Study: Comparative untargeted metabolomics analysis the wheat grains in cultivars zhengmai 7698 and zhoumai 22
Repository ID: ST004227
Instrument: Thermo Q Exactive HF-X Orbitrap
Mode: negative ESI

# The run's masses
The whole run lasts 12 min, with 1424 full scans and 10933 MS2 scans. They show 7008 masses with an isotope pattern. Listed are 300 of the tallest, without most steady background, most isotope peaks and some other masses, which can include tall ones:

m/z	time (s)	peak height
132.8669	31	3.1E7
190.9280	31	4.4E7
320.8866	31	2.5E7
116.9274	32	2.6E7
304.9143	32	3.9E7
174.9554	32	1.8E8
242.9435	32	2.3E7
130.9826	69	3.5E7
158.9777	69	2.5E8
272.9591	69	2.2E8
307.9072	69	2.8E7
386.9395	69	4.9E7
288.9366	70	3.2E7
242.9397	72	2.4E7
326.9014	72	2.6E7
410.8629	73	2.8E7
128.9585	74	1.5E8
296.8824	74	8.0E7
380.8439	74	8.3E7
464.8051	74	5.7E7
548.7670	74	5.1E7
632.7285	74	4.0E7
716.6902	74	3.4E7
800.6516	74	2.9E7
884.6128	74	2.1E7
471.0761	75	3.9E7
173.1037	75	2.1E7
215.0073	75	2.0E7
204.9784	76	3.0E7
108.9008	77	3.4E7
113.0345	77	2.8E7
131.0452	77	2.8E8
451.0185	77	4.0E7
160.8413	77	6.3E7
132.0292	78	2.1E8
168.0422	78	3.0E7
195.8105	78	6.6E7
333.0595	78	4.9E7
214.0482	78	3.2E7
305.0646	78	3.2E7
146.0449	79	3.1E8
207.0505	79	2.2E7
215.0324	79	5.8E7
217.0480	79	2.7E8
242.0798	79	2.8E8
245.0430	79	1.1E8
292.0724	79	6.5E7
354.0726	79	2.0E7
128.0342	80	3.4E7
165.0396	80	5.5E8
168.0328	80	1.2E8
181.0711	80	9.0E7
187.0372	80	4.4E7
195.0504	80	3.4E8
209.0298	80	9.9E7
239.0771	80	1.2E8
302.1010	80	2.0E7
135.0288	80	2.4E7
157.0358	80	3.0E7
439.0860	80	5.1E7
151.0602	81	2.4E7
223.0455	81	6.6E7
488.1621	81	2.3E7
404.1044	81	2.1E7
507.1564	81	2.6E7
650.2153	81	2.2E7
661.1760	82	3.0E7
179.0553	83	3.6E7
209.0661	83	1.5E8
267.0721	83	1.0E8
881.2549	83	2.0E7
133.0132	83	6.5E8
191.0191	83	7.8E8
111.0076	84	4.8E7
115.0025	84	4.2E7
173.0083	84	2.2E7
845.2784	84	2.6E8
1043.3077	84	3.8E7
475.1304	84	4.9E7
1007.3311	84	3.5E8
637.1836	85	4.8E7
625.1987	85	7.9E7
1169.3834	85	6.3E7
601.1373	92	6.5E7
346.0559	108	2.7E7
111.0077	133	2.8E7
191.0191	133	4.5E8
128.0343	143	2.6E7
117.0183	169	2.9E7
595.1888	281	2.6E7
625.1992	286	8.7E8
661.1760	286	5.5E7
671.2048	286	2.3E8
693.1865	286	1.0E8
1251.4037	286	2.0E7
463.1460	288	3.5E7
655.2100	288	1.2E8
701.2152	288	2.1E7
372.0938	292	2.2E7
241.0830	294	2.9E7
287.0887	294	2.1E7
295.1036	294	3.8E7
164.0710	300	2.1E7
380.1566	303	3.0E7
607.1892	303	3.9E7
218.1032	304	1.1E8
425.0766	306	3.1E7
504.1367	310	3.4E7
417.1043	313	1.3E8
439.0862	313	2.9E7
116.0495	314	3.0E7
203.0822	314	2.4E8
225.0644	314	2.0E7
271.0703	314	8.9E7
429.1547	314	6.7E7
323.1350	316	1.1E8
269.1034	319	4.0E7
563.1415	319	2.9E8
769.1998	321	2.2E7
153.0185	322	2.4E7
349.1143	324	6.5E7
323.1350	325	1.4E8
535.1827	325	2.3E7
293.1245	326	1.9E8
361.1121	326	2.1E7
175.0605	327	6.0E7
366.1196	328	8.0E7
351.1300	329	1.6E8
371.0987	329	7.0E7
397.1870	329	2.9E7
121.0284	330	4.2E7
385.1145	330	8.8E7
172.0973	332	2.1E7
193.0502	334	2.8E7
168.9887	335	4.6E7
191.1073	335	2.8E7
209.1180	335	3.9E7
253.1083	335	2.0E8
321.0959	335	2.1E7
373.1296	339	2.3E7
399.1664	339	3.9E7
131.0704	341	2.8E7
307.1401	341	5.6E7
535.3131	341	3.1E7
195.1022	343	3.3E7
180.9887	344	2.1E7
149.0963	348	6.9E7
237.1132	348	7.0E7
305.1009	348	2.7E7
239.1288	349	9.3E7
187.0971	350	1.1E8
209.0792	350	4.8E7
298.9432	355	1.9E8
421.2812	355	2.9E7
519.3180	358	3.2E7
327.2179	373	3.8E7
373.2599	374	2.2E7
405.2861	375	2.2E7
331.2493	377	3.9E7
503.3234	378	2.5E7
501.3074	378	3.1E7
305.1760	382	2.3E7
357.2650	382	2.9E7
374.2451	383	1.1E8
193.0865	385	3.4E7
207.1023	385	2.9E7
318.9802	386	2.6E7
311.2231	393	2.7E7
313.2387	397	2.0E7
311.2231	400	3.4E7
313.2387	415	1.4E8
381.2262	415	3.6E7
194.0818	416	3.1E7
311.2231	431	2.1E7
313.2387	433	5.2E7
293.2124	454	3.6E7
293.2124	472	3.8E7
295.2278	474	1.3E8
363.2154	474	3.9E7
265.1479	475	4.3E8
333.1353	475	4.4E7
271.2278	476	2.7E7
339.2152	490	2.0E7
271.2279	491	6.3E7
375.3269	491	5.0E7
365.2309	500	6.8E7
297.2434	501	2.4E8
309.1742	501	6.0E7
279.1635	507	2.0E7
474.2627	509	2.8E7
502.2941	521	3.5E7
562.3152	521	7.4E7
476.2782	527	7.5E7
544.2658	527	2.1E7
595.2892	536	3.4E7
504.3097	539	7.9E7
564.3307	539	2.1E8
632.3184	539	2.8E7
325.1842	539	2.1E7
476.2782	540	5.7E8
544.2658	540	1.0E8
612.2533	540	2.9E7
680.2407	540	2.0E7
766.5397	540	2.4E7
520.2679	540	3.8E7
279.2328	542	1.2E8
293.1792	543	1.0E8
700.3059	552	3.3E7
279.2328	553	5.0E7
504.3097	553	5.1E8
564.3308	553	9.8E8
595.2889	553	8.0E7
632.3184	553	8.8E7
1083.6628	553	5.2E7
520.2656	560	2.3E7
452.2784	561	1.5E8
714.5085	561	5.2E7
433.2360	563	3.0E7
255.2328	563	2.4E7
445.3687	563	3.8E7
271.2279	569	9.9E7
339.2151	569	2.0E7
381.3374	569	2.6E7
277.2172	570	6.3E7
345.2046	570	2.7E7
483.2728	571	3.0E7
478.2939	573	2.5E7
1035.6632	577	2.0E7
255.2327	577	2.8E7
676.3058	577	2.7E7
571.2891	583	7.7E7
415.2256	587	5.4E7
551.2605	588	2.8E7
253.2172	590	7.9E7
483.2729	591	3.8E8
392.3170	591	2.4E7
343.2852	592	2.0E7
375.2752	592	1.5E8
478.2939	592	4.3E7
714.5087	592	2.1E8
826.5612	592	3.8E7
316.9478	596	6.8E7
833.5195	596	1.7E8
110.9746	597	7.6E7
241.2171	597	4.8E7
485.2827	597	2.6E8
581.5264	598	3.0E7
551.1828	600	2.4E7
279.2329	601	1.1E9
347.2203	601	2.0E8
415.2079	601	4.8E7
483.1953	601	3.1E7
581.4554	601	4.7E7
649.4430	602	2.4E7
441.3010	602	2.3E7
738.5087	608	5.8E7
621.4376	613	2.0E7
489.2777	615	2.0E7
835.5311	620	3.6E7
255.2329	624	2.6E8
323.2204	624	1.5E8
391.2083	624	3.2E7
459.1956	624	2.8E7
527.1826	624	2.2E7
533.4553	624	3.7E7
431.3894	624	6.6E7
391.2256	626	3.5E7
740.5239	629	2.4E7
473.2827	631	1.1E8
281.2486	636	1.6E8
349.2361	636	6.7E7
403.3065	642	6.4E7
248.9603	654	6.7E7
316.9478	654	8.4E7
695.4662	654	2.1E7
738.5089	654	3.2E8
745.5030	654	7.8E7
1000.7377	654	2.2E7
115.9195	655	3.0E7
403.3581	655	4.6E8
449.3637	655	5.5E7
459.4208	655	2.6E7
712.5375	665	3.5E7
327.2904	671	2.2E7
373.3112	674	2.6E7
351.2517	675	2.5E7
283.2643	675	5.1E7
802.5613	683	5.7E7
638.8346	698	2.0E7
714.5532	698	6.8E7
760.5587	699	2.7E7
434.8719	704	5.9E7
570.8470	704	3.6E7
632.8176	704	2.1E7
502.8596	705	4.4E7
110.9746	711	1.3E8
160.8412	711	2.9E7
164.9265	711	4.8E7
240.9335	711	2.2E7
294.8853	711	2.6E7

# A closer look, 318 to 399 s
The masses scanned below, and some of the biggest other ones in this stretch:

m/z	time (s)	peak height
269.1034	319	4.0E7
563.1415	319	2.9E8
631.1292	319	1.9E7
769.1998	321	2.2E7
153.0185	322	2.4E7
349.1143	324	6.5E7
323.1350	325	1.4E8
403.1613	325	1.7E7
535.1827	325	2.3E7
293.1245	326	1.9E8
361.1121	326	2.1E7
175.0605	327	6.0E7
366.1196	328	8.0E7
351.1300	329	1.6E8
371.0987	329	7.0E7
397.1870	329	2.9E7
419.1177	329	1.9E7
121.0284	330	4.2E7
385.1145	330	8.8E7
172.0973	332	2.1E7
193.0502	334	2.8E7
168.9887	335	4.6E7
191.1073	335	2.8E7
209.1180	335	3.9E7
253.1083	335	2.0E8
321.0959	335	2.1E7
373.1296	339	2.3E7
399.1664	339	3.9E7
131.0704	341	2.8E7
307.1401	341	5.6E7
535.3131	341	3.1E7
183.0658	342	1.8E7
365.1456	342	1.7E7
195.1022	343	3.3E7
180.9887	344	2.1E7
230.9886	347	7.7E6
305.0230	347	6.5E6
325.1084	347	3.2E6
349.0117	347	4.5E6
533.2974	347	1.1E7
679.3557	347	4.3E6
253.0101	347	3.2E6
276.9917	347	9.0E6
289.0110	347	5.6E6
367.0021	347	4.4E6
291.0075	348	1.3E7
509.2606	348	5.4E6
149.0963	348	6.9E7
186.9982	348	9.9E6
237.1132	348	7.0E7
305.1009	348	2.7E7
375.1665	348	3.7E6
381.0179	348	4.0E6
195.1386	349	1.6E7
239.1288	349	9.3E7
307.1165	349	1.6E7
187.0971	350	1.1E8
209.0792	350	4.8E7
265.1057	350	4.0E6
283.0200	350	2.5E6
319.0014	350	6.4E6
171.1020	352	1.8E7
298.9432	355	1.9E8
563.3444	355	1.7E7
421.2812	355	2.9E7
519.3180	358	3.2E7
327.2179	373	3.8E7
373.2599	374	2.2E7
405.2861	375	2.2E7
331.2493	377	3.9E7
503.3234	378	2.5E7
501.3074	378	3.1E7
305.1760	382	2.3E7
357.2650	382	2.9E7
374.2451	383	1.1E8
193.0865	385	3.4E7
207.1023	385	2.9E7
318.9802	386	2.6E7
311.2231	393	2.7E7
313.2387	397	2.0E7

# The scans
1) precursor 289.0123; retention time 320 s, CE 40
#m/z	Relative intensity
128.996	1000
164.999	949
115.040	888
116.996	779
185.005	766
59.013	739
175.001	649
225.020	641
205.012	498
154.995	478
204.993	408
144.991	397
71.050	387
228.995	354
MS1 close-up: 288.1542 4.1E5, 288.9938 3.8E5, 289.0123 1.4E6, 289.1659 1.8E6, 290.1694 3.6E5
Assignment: No annotation. The spectrum may be mixed.

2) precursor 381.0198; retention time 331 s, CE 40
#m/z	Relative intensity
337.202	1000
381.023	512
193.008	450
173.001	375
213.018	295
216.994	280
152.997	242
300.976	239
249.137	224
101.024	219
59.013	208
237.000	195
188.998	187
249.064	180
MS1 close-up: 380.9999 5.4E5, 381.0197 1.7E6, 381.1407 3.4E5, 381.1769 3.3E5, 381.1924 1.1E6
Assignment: Not annotated. The spectrum may be mixed.

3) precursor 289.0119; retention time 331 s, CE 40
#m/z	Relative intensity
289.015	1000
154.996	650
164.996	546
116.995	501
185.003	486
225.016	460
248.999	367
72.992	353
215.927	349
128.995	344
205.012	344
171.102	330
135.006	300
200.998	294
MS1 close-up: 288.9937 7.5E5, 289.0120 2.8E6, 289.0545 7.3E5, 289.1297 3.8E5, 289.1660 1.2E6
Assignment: Not annotated. The spectrum may be mixed.

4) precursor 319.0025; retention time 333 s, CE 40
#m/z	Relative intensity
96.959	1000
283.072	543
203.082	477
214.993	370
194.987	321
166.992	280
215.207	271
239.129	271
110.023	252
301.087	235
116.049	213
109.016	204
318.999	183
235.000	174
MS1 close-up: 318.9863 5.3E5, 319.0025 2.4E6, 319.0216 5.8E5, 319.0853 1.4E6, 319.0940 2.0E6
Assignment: Unassigned. The spectrum may be mixed.

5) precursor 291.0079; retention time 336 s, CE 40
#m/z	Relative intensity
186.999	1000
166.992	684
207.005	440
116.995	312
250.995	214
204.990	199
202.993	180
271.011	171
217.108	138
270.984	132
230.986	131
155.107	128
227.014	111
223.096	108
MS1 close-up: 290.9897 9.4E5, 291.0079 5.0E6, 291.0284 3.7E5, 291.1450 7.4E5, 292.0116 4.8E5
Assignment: Losses from the precursor: C2H4O2 to 230.986.

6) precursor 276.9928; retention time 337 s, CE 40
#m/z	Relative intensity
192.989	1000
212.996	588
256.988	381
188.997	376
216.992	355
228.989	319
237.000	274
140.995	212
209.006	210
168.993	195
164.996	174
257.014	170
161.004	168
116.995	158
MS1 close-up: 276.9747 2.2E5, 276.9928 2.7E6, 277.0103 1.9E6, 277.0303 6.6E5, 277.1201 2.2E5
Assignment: Tentative composition C11H5F4O2S-. The spectrum may be mixed.
Fragment ions: 116.995 = C5F3-; 164.996 = C6HF4O-; 188.997 = C8HF4O-; 216.992 = C9H4F3OS-; 256.988 = C11H4F3O2S-

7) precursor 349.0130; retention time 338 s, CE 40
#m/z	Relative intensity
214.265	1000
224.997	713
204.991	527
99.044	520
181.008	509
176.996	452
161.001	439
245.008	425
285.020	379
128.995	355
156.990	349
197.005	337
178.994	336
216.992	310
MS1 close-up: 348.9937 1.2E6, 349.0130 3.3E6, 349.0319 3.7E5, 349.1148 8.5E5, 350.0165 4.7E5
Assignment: Unassigned. The spectrum may be mixed.

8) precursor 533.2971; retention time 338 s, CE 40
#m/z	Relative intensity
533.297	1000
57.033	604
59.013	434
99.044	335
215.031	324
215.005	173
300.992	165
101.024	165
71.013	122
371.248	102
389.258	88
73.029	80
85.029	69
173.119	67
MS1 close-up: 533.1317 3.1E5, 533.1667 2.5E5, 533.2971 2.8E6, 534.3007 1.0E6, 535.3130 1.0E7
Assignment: Not annotated.

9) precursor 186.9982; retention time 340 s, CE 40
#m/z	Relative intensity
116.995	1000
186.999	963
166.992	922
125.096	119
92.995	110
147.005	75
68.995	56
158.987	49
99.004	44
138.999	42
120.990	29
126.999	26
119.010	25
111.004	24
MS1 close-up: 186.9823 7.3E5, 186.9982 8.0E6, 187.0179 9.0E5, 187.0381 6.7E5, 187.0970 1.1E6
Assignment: Tentative composition C6HF6-.
Fragment ions: 68.995 = CF3-; 92.995 = C3F3-; 99.004 = C5HF2-; 116.995 = C5F3-; 166.992 = C6F5-; 186.999 = C6HF6- precursor

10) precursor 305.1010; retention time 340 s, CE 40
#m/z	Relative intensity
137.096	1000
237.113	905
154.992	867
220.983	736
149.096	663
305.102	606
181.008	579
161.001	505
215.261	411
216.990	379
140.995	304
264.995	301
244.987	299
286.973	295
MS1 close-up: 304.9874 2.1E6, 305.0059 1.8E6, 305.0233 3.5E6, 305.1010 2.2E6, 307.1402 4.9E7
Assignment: Not annotated. The spectrum may be mixed.

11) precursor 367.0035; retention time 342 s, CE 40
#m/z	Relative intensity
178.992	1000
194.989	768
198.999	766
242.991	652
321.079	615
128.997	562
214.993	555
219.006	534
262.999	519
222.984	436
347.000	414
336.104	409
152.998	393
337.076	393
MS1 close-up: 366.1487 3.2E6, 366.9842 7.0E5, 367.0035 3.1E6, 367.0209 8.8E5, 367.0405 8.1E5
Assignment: Unknown. The spectrum may be mixed.

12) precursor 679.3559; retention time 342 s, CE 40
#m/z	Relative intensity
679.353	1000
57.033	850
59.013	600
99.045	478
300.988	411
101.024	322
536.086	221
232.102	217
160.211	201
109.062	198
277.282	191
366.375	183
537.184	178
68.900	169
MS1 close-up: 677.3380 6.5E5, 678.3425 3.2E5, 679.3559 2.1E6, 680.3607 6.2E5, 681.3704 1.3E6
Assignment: No annotation.

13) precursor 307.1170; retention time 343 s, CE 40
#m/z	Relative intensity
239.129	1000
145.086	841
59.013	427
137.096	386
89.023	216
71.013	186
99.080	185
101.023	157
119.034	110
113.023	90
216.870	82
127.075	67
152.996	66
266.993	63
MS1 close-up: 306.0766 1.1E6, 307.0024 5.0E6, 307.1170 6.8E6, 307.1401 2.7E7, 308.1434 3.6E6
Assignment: C14H20NaO6-; most likely C13H20O4 as [M-H+HCOONa]-. No structure assigned. This ion alone may not settle the call. The spectrum may be mixed.
Fragment ions: 59.013 = C2H3O2-; 71.013 = C3H3O2-; 89.023 = C3H5O3-; 99.080 = C6H11O-; 101.023 = C4H5O3-; 113.023 = C5H5O3-; 119.034 = C4H7O4-; 127.075 = C7H11O2-; 137.096 = C9H13O-; 145.086 = C7H13O3-

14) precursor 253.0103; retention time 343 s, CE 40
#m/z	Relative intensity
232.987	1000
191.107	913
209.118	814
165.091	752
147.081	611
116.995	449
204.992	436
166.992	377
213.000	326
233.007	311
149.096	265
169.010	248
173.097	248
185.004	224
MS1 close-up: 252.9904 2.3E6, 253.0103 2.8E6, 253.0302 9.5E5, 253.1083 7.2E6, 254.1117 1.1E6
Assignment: Unassigned. The spectrum may be mixed.

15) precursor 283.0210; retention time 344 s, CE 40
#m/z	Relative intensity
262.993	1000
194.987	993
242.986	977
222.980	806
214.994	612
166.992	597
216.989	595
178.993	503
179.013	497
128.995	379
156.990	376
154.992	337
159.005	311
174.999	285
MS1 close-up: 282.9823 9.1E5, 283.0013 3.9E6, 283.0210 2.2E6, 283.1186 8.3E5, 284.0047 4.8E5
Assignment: Tentative composition C8H6F7O3-. The spectrum may be mixed.
Fragment ions: 156.990 = C4HF4O2-; 174.999 = C5HF6-; 178.993 = C4HF6O-; 179.013 = C4H4F5O2-; 194.987 = C4HF6O2-; 214.994 = C4H2F7O2-; 216.989 = C7F7-

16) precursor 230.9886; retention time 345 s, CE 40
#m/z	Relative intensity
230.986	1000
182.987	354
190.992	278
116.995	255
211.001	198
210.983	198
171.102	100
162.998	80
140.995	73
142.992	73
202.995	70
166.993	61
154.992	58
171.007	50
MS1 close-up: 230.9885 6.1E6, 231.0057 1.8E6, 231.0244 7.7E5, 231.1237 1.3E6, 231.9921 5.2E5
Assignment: Unassigned.

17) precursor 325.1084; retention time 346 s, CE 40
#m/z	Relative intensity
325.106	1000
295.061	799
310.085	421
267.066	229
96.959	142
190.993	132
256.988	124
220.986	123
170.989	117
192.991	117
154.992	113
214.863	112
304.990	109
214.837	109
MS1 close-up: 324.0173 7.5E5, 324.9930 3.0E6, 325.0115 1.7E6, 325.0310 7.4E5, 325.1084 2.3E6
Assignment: C19H17O5-; most likely C19H18O5 as [M-H]-. No structure assigned. The spectrum may be mixed.

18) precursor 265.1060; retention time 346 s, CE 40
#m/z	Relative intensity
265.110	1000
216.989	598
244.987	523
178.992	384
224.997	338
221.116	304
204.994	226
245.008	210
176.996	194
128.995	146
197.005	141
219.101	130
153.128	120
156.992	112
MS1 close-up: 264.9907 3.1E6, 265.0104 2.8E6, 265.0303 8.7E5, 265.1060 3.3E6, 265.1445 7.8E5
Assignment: Losses from the precursor: CO2 to 221.116. The spectrum may be mixed.

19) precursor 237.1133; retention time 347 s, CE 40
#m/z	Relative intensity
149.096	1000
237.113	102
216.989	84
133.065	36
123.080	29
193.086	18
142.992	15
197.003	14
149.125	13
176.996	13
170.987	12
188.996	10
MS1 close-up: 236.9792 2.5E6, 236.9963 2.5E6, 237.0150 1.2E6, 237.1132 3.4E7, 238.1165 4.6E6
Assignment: The ion is C13H17O4-.
Fragment ions: 149.096 = C10H13O-; 237.113 = C13H17O4- precursor

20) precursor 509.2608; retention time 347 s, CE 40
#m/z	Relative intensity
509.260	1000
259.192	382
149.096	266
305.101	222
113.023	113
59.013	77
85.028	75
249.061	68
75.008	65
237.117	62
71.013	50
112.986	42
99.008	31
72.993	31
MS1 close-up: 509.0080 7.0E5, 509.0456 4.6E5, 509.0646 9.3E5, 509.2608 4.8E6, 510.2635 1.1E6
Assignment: Unknown.

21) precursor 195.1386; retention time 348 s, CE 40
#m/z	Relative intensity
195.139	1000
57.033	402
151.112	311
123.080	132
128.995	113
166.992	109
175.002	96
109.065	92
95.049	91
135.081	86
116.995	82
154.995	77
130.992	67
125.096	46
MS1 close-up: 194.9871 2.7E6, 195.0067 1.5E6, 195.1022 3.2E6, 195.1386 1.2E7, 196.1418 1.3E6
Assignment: C12H19O2-; most likely C12H20O2 as [M-H]-. No structure assigned.
Fragment ions: 57.033 = C3H5O-; 95.049 = C6H7O-; 109.065 = C7H9O-; 123.080 = C8H11O-; 125.096 = C8H13O-; 135.081 = C9H11O-; 151.112 = C10H15O-; 195.139 = C12H19O2- precursor

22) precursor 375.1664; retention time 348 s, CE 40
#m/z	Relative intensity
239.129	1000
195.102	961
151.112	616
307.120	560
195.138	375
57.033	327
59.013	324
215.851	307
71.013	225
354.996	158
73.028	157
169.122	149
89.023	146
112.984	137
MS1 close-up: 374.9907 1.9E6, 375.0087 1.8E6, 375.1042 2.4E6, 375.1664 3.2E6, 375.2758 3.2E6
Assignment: The ion is C17H27O9-. The spectrum may be mixed.
Fragment ions: 57.033 = C3H5O-; 59.013 = C2H3O2-; 71.013 = C3H3O2-; 73.028 = C3H5O2-; 89.023 = C3H5O3-; 151.112 = C10H15O-; 169.122 = C10H17O2-; 195.102 = C11H15O3-; 195.138 = C12H19O2-

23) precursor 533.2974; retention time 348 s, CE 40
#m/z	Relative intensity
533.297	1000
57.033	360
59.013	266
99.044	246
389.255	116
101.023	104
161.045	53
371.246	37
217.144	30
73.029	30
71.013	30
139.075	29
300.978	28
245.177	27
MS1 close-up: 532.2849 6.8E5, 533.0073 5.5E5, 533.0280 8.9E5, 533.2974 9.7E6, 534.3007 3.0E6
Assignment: Tentative formulas, best first: C27H41N4O7- 0.19.

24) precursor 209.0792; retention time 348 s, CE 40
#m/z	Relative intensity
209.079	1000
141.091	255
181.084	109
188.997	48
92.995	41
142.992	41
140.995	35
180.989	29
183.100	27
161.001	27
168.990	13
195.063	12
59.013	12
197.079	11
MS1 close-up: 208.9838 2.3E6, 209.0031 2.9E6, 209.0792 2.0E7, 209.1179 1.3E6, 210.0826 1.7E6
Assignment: Likely Azelaic acid, O=C(O)CCCCCCCC(=O)O (C9H16O4, [M+Na-2H]-). Likely class: Fatty Acyls. This ion alone may not settle the call.
Fragment ions: 59.013 = C2H3O2- acetate or sugar cross-ring ion; 92.995 = C3H2NaO2-; 141.091 = C8H13O2- (*CCCCCCCC(=O)O); 181.084 = C8H14NaO3-; 195.063 = C8H12NaO4-; 209.079 = C9H14NaO4- precursor

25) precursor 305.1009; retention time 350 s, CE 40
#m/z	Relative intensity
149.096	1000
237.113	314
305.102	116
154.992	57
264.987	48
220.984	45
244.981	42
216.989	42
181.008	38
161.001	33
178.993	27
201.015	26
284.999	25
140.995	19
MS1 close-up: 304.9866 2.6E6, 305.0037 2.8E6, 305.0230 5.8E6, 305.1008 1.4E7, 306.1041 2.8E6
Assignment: C14H18NaO6-; most likely C13H18O4 as [M-H+HCOONa]-. No structure assigned. This ion alone may not settle the call.
Fragment ions: 149.096 = C10H13O-; 305.102 = C14H18NaO6- precursor

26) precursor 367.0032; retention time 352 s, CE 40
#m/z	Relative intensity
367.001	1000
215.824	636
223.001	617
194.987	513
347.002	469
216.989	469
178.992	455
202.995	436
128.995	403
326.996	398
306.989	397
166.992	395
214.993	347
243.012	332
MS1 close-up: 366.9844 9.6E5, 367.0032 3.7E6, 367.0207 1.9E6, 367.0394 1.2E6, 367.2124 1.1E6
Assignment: Likely metal adduct ion. The spectrum may be mixed.

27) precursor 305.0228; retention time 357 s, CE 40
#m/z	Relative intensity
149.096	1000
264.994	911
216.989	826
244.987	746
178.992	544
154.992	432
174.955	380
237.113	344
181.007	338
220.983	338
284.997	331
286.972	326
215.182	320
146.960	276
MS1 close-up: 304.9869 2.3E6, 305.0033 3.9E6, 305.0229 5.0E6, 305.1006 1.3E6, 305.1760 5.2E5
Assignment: Tentative composition C15H10ClO5-. This ion alone may not settle the call. Much of the strong signal is not assigned to this ion. The spectrum may be mixed.

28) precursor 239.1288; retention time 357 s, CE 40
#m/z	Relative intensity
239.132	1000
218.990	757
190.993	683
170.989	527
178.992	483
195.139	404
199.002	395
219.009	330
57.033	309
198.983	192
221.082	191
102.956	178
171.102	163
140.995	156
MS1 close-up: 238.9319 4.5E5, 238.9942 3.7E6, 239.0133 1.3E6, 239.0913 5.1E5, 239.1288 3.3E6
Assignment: This mass peaks at the same time as that of scan 13, and the two masses fit one molecule, C13H20O4, as [M-H+HCOONa]- there and [M-H]- here. From this scan alone: Losses from the precursor: CO2 to 195.139. The spectrum may be mixed.

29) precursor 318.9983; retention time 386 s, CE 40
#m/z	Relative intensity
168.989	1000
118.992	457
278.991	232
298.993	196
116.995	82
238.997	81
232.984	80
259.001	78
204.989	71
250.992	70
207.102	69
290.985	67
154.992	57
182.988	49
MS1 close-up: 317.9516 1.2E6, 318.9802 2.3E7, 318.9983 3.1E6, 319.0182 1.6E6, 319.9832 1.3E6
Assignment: Tentative formulas, best first: C11H12ClN2O3S2- 0.37. The spectrum may be mixed.

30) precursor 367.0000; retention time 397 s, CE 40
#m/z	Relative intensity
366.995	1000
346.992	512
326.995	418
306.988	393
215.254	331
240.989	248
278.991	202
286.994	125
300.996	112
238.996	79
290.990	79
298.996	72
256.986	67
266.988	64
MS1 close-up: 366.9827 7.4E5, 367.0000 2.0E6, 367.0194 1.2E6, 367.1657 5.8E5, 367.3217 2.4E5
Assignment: Losses from the precursor: HF to 346.992. The spectrum may be mixed.

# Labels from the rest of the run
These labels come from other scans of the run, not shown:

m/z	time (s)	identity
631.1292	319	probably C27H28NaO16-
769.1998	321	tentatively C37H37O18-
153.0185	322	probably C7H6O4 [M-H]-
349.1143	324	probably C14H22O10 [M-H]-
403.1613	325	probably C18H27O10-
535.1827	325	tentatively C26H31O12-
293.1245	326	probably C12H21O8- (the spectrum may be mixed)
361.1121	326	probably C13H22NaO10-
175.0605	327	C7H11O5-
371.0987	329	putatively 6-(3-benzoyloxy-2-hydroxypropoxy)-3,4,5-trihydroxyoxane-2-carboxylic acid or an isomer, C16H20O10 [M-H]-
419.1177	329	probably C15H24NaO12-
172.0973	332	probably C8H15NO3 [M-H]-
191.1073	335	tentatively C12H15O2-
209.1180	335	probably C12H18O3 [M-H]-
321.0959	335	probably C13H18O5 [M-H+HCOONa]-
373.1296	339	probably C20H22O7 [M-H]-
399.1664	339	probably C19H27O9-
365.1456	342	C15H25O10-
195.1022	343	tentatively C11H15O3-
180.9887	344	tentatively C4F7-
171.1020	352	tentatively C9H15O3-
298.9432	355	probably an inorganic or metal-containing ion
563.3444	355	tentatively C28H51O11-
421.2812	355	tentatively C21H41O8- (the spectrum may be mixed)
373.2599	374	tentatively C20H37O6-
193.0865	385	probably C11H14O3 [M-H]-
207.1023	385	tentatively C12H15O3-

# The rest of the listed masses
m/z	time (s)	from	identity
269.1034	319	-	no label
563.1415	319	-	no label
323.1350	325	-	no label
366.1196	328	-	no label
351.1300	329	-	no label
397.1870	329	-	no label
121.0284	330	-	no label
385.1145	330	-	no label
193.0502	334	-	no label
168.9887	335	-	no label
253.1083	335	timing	probably [M-H]- of the molecule that gives 321.0959 (C13H18O5)
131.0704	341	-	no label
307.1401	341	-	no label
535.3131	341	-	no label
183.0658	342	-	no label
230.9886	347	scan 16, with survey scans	probably an isotope peak of 228.9898
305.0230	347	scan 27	tentatively C15H10ClO5- (the spectrum may be mixed)
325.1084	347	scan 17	probably C19H18O5 [M-H]- (the spectrum may be mixed)
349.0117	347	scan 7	no label
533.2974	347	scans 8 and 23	no label
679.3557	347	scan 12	no label
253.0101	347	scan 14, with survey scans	probably an isotope peak of 251.0114
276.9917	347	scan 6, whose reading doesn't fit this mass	no label
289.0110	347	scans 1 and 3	no label
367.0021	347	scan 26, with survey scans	probably an isotope peak of 365.0045
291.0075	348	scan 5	no label
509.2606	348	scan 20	no label
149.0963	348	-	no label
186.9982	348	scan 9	tentatively C6HF6-
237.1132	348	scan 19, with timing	probably [M-H]- of the molecule that gives 305.1009 (C13H18O4)
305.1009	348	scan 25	probably C13H18O4 [M-H+HCOONa]-
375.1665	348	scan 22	C17H27O9- (the spectrum may be mixed)
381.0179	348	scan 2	no label
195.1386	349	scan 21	probably C12H20O2 [M-H]-
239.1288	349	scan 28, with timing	probably [M-H]- of the molecule that gives 307.1165 (C13H20O4)
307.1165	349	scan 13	probably C13H20O4 [M-H+HCOONa]- (the spectrum may be mixed)
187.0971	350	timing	probably [M-H]- of the molecule that gives 209.0792 (likely Azelaic acid)
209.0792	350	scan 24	likely Azelaic acid, C9H16O4 [M+Na-2H]-
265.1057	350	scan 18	no label
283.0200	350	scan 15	tentatively C8H6F7O3- (the spectrum may be mixed)
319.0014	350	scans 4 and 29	no label
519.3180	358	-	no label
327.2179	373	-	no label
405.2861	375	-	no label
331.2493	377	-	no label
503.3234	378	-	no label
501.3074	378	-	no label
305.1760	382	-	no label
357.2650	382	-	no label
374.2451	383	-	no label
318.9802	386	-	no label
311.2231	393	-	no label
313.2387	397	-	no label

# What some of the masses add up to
- At 335 s, 2 masses probably come from one molecule, C13H18O5: 321.0959 [M-H+HCOONa]- and 253.1083 [M-H]-.
- At 348 s, 2 masses probably come from one molecule, C13H18O4: 305.1009 [M-H+HCOONa]- and 237.1132 [M-H]-.
- At 349 s, 2 masses probably come from one molecule, C13H20O4: 307.1165 [M-H+HCOONa]- and 239.1288 [M-H]-.
- At 350 s, 2 masses probably come from one molecule, likely Azelaic acid (C9H16O4): 209.0792 [M+Na-2H]- and 187.0971 [M-H]-.